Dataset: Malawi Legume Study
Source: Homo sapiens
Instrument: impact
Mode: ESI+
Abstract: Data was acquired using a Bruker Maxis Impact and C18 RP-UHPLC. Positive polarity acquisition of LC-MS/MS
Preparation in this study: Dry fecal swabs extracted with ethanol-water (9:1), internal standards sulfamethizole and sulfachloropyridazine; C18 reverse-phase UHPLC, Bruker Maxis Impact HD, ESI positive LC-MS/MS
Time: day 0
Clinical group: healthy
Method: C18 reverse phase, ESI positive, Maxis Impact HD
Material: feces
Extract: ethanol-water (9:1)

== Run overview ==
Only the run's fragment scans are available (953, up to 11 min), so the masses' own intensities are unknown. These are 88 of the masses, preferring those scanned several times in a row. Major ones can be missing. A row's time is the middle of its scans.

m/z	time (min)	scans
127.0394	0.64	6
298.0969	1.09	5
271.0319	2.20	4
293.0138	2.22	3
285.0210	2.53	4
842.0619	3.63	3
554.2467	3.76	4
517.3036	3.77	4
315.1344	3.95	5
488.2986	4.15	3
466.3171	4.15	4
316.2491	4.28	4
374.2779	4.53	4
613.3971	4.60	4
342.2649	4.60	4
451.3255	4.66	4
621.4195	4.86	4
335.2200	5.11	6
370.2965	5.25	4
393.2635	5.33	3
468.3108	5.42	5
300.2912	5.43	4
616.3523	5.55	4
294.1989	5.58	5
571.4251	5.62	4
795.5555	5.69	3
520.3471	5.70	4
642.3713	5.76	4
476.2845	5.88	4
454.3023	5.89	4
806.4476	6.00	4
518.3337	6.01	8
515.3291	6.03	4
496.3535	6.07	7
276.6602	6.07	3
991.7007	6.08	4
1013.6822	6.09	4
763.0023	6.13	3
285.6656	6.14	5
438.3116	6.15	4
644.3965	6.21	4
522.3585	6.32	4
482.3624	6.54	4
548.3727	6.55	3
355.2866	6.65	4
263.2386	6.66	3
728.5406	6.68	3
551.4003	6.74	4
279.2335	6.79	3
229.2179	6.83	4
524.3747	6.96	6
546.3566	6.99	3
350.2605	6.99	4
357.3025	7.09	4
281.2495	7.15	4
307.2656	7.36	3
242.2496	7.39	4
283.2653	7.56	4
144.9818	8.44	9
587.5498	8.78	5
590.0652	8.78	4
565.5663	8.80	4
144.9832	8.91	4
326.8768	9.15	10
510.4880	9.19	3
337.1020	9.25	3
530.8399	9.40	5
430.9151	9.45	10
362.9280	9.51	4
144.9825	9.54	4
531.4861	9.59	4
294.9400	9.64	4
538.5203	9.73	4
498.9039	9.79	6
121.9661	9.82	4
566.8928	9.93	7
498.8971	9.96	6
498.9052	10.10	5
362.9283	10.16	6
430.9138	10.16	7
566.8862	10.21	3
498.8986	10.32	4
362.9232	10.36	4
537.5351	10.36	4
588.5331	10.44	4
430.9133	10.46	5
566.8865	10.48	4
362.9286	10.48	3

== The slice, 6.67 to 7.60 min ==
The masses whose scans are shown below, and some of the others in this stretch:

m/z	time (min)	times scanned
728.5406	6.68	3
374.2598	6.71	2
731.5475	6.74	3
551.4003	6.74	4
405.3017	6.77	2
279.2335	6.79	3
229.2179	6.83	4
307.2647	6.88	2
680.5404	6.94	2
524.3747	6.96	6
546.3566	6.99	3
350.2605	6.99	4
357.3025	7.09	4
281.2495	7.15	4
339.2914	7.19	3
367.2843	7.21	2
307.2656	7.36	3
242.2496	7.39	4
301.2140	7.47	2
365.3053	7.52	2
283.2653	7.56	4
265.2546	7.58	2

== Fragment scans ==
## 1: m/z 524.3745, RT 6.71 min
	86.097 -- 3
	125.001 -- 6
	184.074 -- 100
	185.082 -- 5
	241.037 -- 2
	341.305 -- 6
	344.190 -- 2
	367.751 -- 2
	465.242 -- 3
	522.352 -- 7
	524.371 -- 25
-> Composition C26H55NO7P+; not identified further.
Fragment ions:
  125.001: C2H6O4P+
  185.082: C9H13O4+
  341.305: C21H41O3+ (C5H14NO4P lost)
  524.371: C26H55NO7P+ precursor

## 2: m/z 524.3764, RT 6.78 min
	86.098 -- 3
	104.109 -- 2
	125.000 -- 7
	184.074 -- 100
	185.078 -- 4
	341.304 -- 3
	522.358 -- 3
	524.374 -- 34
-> Composition C26H55NO7P+; not identified further.
Fragment ions:
  125.000: C2H6O4P+
  184.074: C5H15NO4P+
  524.374: C26H55NO7P+ precursor

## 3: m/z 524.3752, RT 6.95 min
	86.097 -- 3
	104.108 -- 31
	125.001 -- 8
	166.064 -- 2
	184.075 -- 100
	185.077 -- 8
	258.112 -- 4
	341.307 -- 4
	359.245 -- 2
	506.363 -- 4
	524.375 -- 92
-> lysophosphatidylcholine; LPC 18:0; C26H54NO7P; [M+H]+. Branching and the place of the chain on the backbone are not determined.
Fragment ions:
  104.108: C5H14NO+
  125.001: C2H6O4P+
  341.307: C21H41O3+ (C5H14NO4P lost)
  524.375: C26H55NO7P+ precursor

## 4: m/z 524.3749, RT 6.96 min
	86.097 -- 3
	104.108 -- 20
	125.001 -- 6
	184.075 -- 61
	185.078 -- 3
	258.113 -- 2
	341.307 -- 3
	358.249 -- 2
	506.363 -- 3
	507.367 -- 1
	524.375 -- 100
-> lysophosphatidylcholine; LPC 18:0; C26H54NO7P; [M+H]+.
Fragment ions:
  86.097: C5H12N+
  104.108: C5H14NO+
  125.001: C2H6O4P+
  341.307: C21H41O3+ (C5H14NO4P lost)
  506.363: C26H53NO6P+ (H2O lost)
  524.375: C26H55NO7P+ precursor

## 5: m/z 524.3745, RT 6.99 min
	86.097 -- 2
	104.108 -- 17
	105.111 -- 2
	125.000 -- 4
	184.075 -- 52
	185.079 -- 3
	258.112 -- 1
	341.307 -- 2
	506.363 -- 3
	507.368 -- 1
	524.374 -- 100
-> lysophosphatidylcholine; LPC 18:0; C26H54NO7P; [M+H]+. Branching and the place of the chain on the backbone are not determined.
Fragment ions:
  104.108: C5H14NO+
  125.000: C2H6O4P+
  341.307: C21H41O3+ (C5H14NO4P lost)
  506.363: C26H53NO6P+ (H2O lost)
  524.374: C26H55NO7P+ precursor

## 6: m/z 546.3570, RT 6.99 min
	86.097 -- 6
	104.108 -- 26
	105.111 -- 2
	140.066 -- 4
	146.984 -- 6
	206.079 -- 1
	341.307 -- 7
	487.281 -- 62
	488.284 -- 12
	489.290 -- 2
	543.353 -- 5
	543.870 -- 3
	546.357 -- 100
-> Comes out with scan 3, and the two masses fit one molecule, C26H54NO7P, as [M+H]+ there and [M+Na]+ here. [M+Na]+ of C26H54NO7P. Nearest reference: LPC 18:0; the fit is partial.
Fragment ions:
  86.097: C5H12N+
  104.108: C5H14NO+
  341.307: C21H41O3+
  487.281: C23H45NaO7P+ (C3H9N lost)
  546.357: C26H54NNaO7P+ precursor

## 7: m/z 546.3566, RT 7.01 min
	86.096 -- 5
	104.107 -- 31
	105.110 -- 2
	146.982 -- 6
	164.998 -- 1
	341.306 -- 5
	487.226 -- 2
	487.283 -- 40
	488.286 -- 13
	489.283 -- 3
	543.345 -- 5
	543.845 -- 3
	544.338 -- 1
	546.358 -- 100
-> Comes out with scan 3, and the two masses fit one molecule, C26H54NO7P, as [M+H]+ there and [M+Na]+ here. Level 3: C26H54NO7P | [M+Na]+ | LPC 18:0 or isomer. The spectrum gives chain length, not branching or attachment site.
Fragment ions:
  86.096: C5H12N+
  104.107: C5H14NO+
  146.982: C2H5NaO4P+
  341.306: C21H41O3+
  487.283: C23H45NaO7P+ (C3H9N lost)
  546.358: C26H54NNaO7P+ precursor

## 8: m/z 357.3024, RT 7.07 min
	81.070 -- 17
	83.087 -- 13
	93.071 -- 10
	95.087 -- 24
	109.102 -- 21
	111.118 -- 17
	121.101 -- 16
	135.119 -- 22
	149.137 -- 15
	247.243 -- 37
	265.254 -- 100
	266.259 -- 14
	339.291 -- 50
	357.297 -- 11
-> MG 18:1, C21H40O4, [M+H]+ (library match).
Fragment ions:
  81.070: C6H9+
  83.087: C6H11+
  93.071: C7H9+
  95.087: C7H11+
  109.102: C8H13+
  111.118: C8H15+
  121.101: C9H13+
  247.243: C18H31+
  265.254: C18H33O+ (C3H8O3 lost)
  339.291: C21H39O3+ (H2O lost)
  357.297: C21H41O4+ precursor

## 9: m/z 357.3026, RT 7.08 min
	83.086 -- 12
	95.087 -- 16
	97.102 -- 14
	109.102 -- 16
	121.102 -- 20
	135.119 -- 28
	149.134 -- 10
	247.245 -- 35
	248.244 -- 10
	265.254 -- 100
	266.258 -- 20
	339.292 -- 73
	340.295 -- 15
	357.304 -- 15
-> Lipid MG 18:1 (C21H40O4, [M+H]+), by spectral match.
Fragment ions:
  83.086: C6H11+
  95.087: C7H11+
  97.102: C7H13+
  109.102: C8H13+
  121.102: C9H13+
  149.134: C11H17+
  247.245: C18H31+
  265.254: C18H33O+ (C3H8O3 lost)
  339.292: C21H39O3+ (H2O lost)
  357.304: C21H41O4+ precursor

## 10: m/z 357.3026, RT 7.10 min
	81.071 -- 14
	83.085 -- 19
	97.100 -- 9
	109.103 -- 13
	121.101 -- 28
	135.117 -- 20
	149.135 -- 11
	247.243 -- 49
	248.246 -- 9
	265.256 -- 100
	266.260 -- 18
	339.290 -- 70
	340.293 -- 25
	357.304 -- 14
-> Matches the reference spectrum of MG 18:1: C21H40O4, ion [M+H]+. Double-bond position and branching are not determined.
Fragment ions:
  81.071: C6H9+
  83.085: C6H11+
  97.100: C7H13+
  109.103: C8H13+
  121.101: C9H13+
  135.117: C10H15+
  149.135: C11H17+
  247.243: C18H31+
  265.256: C18H33O+ (C3H8O3 lost)
  339.290: C21H39O3+ (H2O lost)
  357.304: C21H41O4+ precursor

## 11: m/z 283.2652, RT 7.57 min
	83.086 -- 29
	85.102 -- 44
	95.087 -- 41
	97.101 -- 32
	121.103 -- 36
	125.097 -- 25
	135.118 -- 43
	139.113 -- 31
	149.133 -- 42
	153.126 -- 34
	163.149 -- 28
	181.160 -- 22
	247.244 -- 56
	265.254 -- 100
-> Composition C18H35O2+; not identified further.
Fragment ions:
  83.086: C6H11+
  85.102: C6H13+ (C12H22O2 lost)
  95.087: C7H11+ (C11H24O2 lost)
  97.101: C7H13+ (C11H22O2 lost)
  121.103: C9H13+
  125.097: C8H13O+ (C10H22O lost)
  135.118: C10H15+
  139.113: C9H15O+ (C9H20O lost)
  149.133: C11H17+
  153.126: C10H17O+ (C8H18O lost)
  181.160: C12H21O+ (C6H14O lost)
  247.244: C18H31+ (2 H2O lost)
  265.254: C18H33O+ (H2O lost)

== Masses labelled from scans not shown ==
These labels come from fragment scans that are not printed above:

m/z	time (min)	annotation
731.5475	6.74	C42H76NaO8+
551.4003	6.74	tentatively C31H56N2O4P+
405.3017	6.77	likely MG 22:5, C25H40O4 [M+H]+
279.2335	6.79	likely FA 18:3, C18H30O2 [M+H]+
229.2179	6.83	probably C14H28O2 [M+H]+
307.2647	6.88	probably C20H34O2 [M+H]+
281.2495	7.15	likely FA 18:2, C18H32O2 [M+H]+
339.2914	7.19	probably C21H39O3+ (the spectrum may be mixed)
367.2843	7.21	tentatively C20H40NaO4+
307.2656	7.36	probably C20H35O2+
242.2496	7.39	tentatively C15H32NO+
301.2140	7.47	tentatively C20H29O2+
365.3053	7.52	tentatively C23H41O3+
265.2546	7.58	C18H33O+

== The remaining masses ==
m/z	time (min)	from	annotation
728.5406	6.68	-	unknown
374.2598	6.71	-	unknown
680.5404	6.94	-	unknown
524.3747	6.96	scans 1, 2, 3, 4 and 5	LPC 18:0, C26H54NO7P [M+H]+
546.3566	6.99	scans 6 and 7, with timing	probably [M+Na]+ of the molecule that gives 524.3747 (LPC 18:0)
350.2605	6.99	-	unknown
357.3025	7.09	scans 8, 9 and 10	putatively MG 18:1, C21H40O4 [M+H]+
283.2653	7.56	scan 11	C18H35O2+

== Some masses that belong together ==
- At 6.96 min, 2 masses probably come from one molecule, LPC 18:0 (C26H54NO7P): 524.3747 [M+H]+ and 546.3566 [M+Na]+.